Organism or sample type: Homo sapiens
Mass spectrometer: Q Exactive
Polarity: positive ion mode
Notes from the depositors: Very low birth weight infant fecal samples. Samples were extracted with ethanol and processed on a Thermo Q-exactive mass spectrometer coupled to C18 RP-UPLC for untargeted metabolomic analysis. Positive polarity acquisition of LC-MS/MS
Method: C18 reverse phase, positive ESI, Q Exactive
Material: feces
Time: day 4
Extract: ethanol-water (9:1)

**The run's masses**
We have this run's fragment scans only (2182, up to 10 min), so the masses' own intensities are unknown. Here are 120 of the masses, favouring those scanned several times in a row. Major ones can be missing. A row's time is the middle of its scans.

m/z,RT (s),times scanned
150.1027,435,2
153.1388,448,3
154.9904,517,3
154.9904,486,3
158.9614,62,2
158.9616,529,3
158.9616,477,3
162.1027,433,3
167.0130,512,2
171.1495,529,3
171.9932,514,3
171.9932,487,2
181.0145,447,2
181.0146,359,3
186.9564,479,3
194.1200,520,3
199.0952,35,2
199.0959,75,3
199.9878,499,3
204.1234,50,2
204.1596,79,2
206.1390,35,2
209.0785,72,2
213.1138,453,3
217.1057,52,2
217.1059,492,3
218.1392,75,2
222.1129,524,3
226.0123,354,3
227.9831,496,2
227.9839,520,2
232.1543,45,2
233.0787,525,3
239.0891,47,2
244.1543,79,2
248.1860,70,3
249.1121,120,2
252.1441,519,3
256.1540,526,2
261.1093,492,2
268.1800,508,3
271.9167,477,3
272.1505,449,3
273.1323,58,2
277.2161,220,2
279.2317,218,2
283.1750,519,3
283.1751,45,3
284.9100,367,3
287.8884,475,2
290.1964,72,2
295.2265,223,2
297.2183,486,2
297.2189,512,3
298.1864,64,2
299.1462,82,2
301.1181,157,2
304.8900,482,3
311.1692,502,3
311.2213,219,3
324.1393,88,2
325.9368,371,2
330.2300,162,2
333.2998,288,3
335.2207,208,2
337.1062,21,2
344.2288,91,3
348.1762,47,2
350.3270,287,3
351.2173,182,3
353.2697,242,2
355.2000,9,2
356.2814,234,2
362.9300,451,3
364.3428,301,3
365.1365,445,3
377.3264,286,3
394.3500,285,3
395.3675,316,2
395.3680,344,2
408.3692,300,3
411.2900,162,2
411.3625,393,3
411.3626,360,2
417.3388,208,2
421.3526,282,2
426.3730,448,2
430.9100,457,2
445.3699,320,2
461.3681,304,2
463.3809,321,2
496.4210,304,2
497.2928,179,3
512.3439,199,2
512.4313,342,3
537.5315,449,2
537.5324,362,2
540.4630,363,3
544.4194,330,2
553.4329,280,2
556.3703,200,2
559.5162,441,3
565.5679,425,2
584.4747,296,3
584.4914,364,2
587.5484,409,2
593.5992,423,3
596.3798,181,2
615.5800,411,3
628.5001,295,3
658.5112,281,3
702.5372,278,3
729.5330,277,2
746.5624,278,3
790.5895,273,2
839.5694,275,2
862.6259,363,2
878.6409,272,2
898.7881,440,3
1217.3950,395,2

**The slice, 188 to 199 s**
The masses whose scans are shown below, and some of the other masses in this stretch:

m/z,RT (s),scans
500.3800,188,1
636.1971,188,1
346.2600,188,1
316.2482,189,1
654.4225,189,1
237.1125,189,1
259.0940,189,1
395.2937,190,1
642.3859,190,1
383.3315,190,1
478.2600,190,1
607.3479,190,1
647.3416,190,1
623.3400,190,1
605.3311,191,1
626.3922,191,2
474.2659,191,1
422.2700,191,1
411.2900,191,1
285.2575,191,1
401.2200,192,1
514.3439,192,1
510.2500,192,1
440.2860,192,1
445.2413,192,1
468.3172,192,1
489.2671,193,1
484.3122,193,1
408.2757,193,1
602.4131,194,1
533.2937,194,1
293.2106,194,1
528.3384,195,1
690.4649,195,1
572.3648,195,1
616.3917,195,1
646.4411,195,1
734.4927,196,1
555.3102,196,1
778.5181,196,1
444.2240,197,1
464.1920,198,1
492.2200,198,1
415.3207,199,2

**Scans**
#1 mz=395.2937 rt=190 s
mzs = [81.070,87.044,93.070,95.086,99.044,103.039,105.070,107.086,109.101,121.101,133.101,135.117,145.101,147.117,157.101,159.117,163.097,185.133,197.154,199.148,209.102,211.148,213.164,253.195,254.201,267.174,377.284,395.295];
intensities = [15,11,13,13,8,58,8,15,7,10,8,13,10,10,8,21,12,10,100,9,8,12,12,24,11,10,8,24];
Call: Tentative composition C27H39O2+.
Peaks: 395.295 C27H39O2+ (precursor); 377.284 C27H37O+ loss of H2O; 267.174 C19H23O+; 253.195 C19H25+; 213.164 C16H21+; 211.148 C16H19+; 199.148 C15H19+; 197.154 C12H21O2+; 185.133 C14H17+; 159.117 C12H15+; 157.101 C12H13+; 147.117 C11H15+; 145.101 C11H13+; 135.117 C10H15+; 133.101 C10H13+; 121.101 C9H13+; 109.101 C8H13+; 107.086 C8H11+; 105.070 C8H9+; 99.044 C5H7O2+; 95.086 C7H11+; 93.070 C7H9+; 87.044 C4H7O2+; 81.070 C6H9+

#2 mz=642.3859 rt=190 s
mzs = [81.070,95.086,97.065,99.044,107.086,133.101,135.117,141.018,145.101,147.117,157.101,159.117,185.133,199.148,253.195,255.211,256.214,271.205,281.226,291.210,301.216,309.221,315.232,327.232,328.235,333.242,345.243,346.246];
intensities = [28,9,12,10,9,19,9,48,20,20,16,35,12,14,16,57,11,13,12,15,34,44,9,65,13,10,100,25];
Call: Tentative composition C33H56NO11+. This ion alone may not settle the call.
Peaks: 345.243 C22H33O3+; 333.242 C21H33O3+; 327.232 C22H31O2+; 315.232 C21H31O2+; 309.221 C22H29O+; 301.216 C20H29O2+; 291.210 C22H27+; 281.226 C21H29+; 271.205 C19H27O+; 255.211 C19H27+; 253.195 C19H25+; 199.148 C15H19+; 185.133 C14H17+; 159.117 C12H15+; 157.101 C12H13+; 147.117 C11H15+; 145.101 C11H13+; 141.018 C6H5O4+; 135.117 C10H15+; 133.101 C10H13+; 107.086 C8H11+; 99.044 C5H7O2+; 97.065 C6H9O+; 95.086 C7H11+; 81.070 C6H9+

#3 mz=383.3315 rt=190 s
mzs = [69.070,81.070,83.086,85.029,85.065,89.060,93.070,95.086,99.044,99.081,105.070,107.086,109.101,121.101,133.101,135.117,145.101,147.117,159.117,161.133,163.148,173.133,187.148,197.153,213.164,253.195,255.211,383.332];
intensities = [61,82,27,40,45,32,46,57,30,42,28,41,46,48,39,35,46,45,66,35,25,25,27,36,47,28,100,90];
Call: Ion formula C27H43O+; adduct and structure open.
Peaks: 383.332 C27H43O+ (precursor); 255.211 C19H27+; 253.195 C19H25+; 213.164 C16H21+; 187.148 C14H19+; 173.133 C13H17+; 163.148 C12H19+; 161.133 C12H17+; 159.117 C12H15+; 147.117 C11H15+; 145.101 C11H13+; 135.117 C10H15+; 133.101 C10H13+; 121.101 C9H13+; 109.101 C8H13+; 107.086 C8H11+; 105.070 C8H9+; 99.081 C6H11O+; 95.086 C7H11+; 93.070 C7H9+; 85.065 C5H9O+; 83.086 C6H11+; 81.070 C6H9+; 69.070 C5H9+

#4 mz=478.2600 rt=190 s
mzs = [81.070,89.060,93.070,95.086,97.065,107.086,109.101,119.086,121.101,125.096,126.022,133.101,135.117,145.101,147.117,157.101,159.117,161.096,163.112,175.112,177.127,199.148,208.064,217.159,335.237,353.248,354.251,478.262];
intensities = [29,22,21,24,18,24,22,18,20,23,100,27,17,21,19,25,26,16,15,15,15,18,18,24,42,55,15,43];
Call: Level 3: related to the [M+H-2H2O]+ ion of taurohyocholic acid, CC(CCC(=O)NCCS(=O)(=O)O)C1CCC2C3C(O)C(O)C4CC(O)CCC4(C)C3CCC12C, with -H2 (-2.0157 Da). Ion formula C26H40NO5S+. The link is tentative.
Peaks: 478.262 C26H40NO5S+ (precursor); 353.248 C24H33O2+; 335.237 C24H31O+; 208.064 C7H14NO4S+; 199.148 C15H19+; 177.127 C12H17O+; 175.112 C12H15O+; 163.112 C11H15O+; 161.096 C11H13O+; 159.117 C12H15+; 157.101 C12H13+; 147.117 C11H15+; 145.101 C11H13+; 135.117 C10H15+; 133.101 C10H13+; 126.022 C2H8NO3S+; 121.101 C9H13+; 119.086 C9H11+; 109.101 C8H13+; 107.086 C8H11+; 95.086 C7H11+; 93.070 C7H9+; 81.070 C6H9+

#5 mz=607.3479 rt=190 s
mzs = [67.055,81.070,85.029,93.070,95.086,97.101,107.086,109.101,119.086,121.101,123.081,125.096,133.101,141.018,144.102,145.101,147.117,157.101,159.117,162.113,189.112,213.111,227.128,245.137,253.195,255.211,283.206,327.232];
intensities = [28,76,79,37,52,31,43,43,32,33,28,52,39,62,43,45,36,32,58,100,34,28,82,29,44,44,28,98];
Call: Tentative composition C33H51O10+.
Peaks: 327.232 C22H31O2+; 283.206 C20H27O+; 255.211 C19H27+; 253.195 C19H25+; 227.128 C12H19O4+; 213.111 C11H17O4+; 189.112 C9H17O4+; 159.117 C12H15+; 157.101 C12H13+; 147.117 C11H15+; 145.101 C11H13+; 141.018 C6H5O4+; 133.101 C10H13+; 125.096 C8H13O+; 123.081 C8H11O+; 121.101 C9H13+; 119.086 C9H11+; 109.101 C8H13+; 107.086 C8H11+; 97.101 C7H13+; 95.086 C7H11+; 93.070 C7H9+; 85.029 C4H5O2+; 81.070 C6H9+; 67.055 C5H7+

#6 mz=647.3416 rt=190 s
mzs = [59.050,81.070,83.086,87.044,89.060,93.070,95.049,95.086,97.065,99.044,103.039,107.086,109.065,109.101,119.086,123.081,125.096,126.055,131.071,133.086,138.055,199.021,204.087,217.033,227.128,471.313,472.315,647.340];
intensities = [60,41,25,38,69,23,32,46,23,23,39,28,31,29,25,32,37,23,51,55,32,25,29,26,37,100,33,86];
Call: Small ions: 131.071 C6H11O3+, 126.055 C6H8NO2+, 119.086 C9H11+, 109.101 C8H13+, 107.086 C8H11+, 103.039 C4H7O3+, 95.086 C7H11+, 93.070 C7H9+, 89.060 C4H9O2+, 87.044 C4H7O2+, 83.086 C6H11+, 81.070 C6H9+, 59.050 C3H7O+. Commonly read as 89.060 (polyethylene glycol unit), though other structures fit.

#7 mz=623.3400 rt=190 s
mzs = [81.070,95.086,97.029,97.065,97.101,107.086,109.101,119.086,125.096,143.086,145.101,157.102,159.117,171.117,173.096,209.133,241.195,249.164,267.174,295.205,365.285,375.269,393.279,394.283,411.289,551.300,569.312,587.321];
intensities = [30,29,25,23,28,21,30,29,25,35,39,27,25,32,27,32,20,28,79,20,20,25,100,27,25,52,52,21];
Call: Tentative composition C33H51O11+.
Peaks: 587.321 C33H47O9+ loss of 2 H2O; 569.312 C33H45O8+ loss of 3 H2O; 551.300 C33H43O7+; 411.289 C27H39O3+; 393.279 C27H37O2+; 365.285 C26H37O+; 295.205 C21H27O+; 267.174 C19H23O+; 249.164 C19H21+; 241.195 C18H25+; 209.133 C16H17+; 173.096 C12H13O+; 171.117 C13H15+; 159.117 C12H15+; 157.102 C12H13+; 145.101 C11H13+; 143.086 C11H11+; 125.096 C8H13O+; 119.086 C9H11+; 109.101 C8H13+; 107.086 C8H11+; 97.101 C7H13+; 97.065 C6H9O+; 97.029 C5H5O2+; 95.086 C7H11+; 81.070 C6H9+

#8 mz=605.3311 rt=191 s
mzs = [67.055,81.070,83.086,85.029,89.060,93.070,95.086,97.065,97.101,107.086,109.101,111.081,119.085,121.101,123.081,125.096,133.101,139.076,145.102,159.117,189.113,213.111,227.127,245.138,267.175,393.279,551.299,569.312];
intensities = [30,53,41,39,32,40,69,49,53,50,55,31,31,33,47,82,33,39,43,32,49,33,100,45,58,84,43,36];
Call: Tentative composition C33H49O10+. This ion alone may not settle the call.
Peaks: 569.312 C33H45O8+ loss of 2 H2O; 551.299 C33H43O7+ loss of 3 H2O; 393.279 C27H37O2+; 267.175 C19H23O+; 245.138 C12H21O5+; 227.127 C12H19O4+; 189.113 C9H17O4+; 159.117 C12H15+; 145.102 C11H13+; 139.076 C8H11O2+; 133.101 C10H13+; 125.096 C8H13O+; 123.081 C8H11O+; 121.101 C9H13+; 119.085 C9H11+; 111.081 C7H11O+; 109.101 C8H13+; 107.086 C8H11+; 97.101 C7H13+; 97.065 C6H9O+; 95.086 C7H11+; 93.070 C7H9+; 89.060 C4H9O2+; 85.029 C4H5O2+; 83.086 C6H11+; 81.070 C6H9+; 67.055 C5H7+

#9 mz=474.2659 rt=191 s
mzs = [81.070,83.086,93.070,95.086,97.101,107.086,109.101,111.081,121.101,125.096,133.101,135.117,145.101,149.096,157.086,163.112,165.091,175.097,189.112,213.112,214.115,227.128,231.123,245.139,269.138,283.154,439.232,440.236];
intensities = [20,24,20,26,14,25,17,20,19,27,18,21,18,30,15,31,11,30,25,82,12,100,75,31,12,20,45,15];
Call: Small ions: 149.096 C10H13O+, 145.101 C11H13+, 135.117 C10H15+, 133.101 C10H13+, 121.101 C9H13+, 111.081 C7H11O+, 109.101 C8H13+, 107.086 C8H11+, 97.101 C7H13+, 95.086 C7H11+, 93.070 C7H9+, 83.086 C6H11+, 81.070 C6H9+.

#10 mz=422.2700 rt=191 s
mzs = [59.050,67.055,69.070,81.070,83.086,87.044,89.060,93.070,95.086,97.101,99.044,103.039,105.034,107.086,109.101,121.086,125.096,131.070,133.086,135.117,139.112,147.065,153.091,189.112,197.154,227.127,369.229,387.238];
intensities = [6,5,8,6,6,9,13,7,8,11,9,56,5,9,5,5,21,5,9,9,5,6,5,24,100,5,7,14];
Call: Tentative formulas, best first: C27H36NO3+ 0.54. If right, neutral C27H35NO3, [M+H]+. If C27H36NO3+: assigned ions: 197.154 C12H21O2+, 153.091 C9H13O2+, 139.112 C9H15O+, 135.117 C10H15+, 131.070 C6H11O3+, 125.096 C8H13O+, 121.086 C5H13O3+, 109.101 C8H13+, 107.086 C8H11+, 105.034 C7H5O+, 103.039 C4H7O3+, 99.044 C5H7O2+, 97.101 C7H13+, 95.086 C7H11+, 93.070 C7H9+, 87.044 C4H7O2+, 83.086 C6H11+, 81.070 C6H9+, 69.070 C5H9+, 67.055 C5H7+, 59.050 C3H7O+.

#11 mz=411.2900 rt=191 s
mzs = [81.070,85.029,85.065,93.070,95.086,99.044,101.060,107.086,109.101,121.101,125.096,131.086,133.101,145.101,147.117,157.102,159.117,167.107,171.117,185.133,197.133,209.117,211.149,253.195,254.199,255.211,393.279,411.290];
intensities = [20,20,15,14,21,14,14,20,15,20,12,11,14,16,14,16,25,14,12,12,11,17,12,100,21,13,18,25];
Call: Ion formula C27H39O3+; adduct and structure open. Class: Steroids and steroid derivatives.
Peaks: 411.290 C27H39O3+ (precursor); 393.279 C27H37O2+ loss of H2O; 255.211 C19H27+; 253.195 C19H25+; 211.149 C16H19+; 209.117 C12H17O3+; 197.133 C15H17+; 185.133 C14H17+; 171.117 C13H15+; 167.107 C10H15O2+; 159.117 C12H15+; 157.102 C12H13+; 147.117 C11H15+; 145.101 C11H13+; 133.101 C10H13+; 131.086 C10H11+; 125.096 C8H13O+; 121.101 C9H13+; 109.101 C8H13+; 107.086 C8H11+; 101.060 C5H9O2+; 99.044 C5H7O2+; 95.086 C7H11+; 93.070 C7H9+; 85.065 C5H9O+; 85.029 C4H5O2+; 81.070 C6H9+

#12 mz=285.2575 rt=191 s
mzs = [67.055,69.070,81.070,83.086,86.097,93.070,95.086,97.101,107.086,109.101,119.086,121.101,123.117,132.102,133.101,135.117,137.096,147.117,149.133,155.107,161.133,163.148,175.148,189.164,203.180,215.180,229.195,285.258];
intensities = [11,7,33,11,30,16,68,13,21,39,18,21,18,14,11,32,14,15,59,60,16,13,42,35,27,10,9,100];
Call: Losses from the precursor: C4H8 to 229.195. Small ions: 163.148 C12H19+, 161.133 C12H17+, 149.133 C11H17+, 147.117 C11H15+, 135.117 C10H15+, 133.101 C10H13+, 123.117 C9H15+, 121.101 C9H13+, 119.086 C9H11+, 109.101 C8H13+, 107.086 C8H11+, 97.101 C7H13+, 95.086 C7H11+, 93.070 C7H9+, 83.086 C6H11+, 81.070 C6H9+, 69.070 C5H9+, 67.055 C5H7+.

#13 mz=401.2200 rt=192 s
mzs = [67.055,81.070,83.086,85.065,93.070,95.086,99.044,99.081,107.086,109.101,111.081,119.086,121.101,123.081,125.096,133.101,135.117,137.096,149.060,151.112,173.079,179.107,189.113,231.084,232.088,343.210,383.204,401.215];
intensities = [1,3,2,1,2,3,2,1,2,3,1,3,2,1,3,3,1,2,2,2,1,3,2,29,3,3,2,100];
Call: Small ions: 151.112 C10H15O+, 133.101 C10H13+, 121.101 C9H13+, 119.086 C9H11+, 109.101 C8H13+, 107.086 C8H11+, 95.086 C7H11+, 93.070 C7H9+, 83.086 C6H11+, 81.070 C6H9+.

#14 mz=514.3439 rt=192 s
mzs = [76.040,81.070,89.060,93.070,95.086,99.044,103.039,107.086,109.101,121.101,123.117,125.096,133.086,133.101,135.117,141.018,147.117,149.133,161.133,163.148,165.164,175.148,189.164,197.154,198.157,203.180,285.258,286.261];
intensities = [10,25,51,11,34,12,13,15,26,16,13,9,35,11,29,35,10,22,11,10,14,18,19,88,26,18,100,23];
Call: Small ions: 165.164 C12H21+, 163.148 C12H19+, 161.133 C12H17+, 149.133 C11H17+, 147.117 C11H15+, 135.117 C10H15+, 133.101 C10H13+, 123.117 C9H15+, 121.101 C9H13+, 109.101 C8H13+, 107.086 C8H11+, 103.039 C4H7O3+, 95.086 C7H11+, 93.070 C7H9+, 89.060 C4H9O2+, 81.070 C6H9+, 76.040 C2H6NO2+. Commonly read as 89.060 (polyethylene glycol unit), though other structures fit.

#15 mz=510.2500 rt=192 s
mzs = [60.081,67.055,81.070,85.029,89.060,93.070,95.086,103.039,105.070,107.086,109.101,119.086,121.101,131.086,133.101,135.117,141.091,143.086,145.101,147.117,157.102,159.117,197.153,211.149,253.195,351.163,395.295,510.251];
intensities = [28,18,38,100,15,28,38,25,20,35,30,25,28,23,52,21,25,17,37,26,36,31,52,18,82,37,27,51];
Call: Tentative formulas, best first: C29H36NO7+ 0.63. If C29H36NO7+: fragments: 253.195 C19H25+, 211.149 C16H19+, 197.153 C12H21O2+, 159.117 C12H15+, 157.102 C12H13+, 147.117 C11H15+, 145.101 C11H13+, 143.086 C11H11+, 141.091 C8H13O2+, 135.117 C10H15+, 133.101 C10H13+, 131.086 C10H11+, 121.101 C9H13+, 119.086 C9H11+, 109.101 C8H13+, 107.086 C8H11+, 105.070 C8H9+, 103.039 C4H7O3+, 95.086 C7H11+, 93.070 C7H9+, 85.029 C4H5O2+, 81.070 C6H9+, 67.055 C5H7+, 60.081 C3H10N+.

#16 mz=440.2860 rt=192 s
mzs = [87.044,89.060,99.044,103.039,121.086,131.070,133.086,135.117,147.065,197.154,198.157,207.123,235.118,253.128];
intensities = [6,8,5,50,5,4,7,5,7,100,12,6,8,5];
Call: Ion C20H42NO9+, likely [M+NH4]+ of C20H38O9; structure open.
Peaks: 253.128 C10H21O7+; 235.118 C10H19O6+; 207.123 C9H19O5+; 197.154 C12H21O2+; 147.065 C6H11O4+; 135.117 C10H15+; 133.086 C6H13O3+; 131.070 C6H11O3+; 121.086 C5H13O3+; 103.039 C4H7O3+; 99.044 C5H7O2+; 89.060 C4H9O2+; 87.044 C4H7O2+

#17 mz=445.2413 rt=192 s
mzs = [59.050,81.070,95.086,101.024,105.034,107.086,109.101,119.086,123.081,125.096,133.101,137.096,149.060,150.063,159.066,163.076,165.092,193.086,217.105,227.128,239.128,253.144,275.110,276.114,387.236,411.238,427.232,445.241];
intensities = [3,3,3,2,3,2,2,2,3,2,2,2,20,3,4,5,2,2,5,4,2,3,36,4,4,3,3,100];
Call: Comes out with scan 16, and together they fit one molecule, C20H38O9, as [M+NH4]+ there and [M+Na]+ here. Going by this scan only: Tentative composition C22H37O9+. This scan alone may not settle the call.

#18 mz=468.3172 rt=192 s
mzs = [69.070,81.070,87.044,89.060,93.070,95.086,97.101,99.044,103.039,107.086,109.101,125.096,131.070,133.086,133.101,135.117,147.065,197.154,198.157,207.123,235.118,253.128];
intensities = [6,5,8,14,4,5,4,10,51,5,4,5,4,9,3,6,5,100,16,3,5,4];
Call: Tentative formulas, best first: C22H46NO9+ 0.58. If right, neutral C22H42O9, [M+NH4]+. If C22H46NO9+: assigned product ions: 253.128 C10H21O7+, 235.118 C10H19O6+, 197.154 C12H21O2+, 147.065 C6H11O4+, 135.117 C10H15+, 133.086 C6H13O3+, 131.070 C6H11O3+, 125.096 C8H13O+, 109.101 C8H13+, 107.086 C8H11+, 103.039 C4H7O3+, 99.044 C5H7O2+, 95.086 C7H11+, 93.070 C7H9+, 89.060 C4H9O2+, 87.044 C4H7O2+, 81.070 C6H9+, 69.070 C5H9+.

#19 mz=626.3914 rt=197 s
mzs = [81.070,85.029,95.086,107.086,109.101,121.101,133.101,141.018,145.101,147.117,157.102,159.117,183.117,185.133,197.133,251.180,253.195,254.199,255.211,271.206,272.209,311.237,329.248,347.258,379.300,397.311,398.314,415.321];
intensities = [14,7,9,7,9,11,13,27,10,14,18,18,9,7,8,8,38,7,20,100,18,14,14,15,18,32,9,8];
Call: Ion C33H56NO10+, likely [M+NH4]+ of C33H52O10; structure open.
Peaks: 415.321 C27H43O3+; 397.311 C27H41O2+; 347.258 C22H35O3+; 329.248 C22H33O2+; 311.237 C22H31O+; 271.206 C19H27O+; 255.211 C19H27+; 253.195 C19H25+; 251.180 C19H23+; 197.133 C15H17+; 185.133 C14H17+; 183.117 C14H15+; 159.117 C12H15+; 157.102 C12H13+; 147.117 C11H15+; 145.101 C11H13+; 141.018 C6H5O4+; 133.101 C10H13+; 121.101 C9H13+; 109.101 C8H13+; 107.086 C8H11+; 95.086 C7H11+; 85.029 C4H5O2+; 81.070 C6H9+

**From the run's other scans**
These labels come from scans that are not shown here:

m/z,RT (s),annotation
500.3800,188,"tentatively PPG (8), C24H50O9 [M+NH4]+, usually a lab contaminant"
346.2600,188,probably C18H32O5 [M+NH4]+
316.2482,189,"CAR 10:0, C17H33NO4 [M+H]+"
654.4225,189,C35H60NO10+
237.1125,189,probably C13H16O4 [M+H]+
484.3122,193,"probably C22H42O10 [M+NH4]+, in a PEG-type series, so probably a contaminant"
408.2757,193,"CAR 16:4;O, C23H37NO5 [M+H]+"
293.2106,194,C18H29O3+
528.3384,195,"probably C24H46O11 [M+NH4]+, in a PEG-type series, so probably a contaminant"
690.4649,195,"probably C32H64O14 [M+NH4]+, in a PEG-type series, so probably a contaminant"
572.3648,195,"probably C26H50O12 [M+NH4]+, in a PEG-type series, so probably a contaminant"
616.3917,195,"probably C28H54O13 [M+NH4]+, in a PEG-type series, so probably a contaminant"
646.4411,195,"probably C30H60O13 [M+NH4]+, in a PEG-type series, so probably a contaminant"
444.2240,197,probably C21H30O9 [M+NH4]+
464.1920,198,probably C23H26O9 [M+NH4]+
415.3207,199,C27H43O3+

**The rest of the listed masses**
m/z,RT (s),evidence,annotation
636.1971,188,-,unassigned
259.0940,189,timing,probably [M+Na]+ of the molecule that gives 237.1125 (C13H16O4)
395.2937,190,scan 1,tentatively C27H39O2+
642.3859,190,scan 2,tentatively C33H56NO11+
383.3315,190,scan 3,C27H43O+
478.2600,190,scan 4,C26H40NO5S+
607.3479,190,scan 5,tentatively C33H51O10+
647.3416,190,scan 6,unassigned
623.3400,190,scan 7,tentatively C33H51O11+
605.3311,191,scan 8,tentatively C33H49O10+
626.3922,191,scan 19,probably C33H52O10 [M+NH4]+
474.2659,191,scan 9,unassigned
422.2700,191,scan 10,unassigned
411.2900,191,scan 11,C27H39O3+
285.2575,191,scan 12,unassigned
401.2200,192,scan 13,unassigned
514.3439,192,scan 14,unassigned
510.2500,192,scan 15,unassigned
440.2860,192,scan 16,probably C20H38O9 [M+NH4]+
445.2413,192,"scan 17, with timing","tentatively C22H37O9+, though it may just be [M+Na]+ of the molecule that gives 440.2860 (C20H38O9)"
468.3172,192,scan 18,unassigned
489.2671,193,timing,"probably [M+Na]+ of the molecule that gives 484.3122 (C22H42O10), in a PEG-type series, so probably a contaminant"
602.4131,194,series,"probably an ethoxylated polymer, one of a series with steps of C2H4O"
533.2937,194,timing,"probably [M+Na]+ of the molecule that gives 528.3384 (C24H46O11), in a PEG-type series, so probably a contaminant"
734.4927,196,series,"probably an ethoxylated polymer, one of a series with steps of C2H4O"
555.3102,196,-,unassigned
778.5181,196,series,"probably an ethoxylated polymer, one of a series with steps of C2H4O"
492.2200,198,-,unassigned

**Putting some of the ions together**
- At 189 s, 2 masses probably come from one molecule, C13H16O4: 237.1125 [M+H]+ and 259.0940 [M+Na]+.
- At 193 s, 2 masses probably come from one molecule, C22H42O10, in a PEG-type series, so probably a contaminant: 484.3122 [M+NH4]+ and 489.2671 [M+Na]+.
- At 195 s, 2 masses probably come from one molecule, C24H46O11, in a PEG-type series, so probably a contaminant: 528.3384 [M+NH4]+ and 533.2937 [M+Na]+.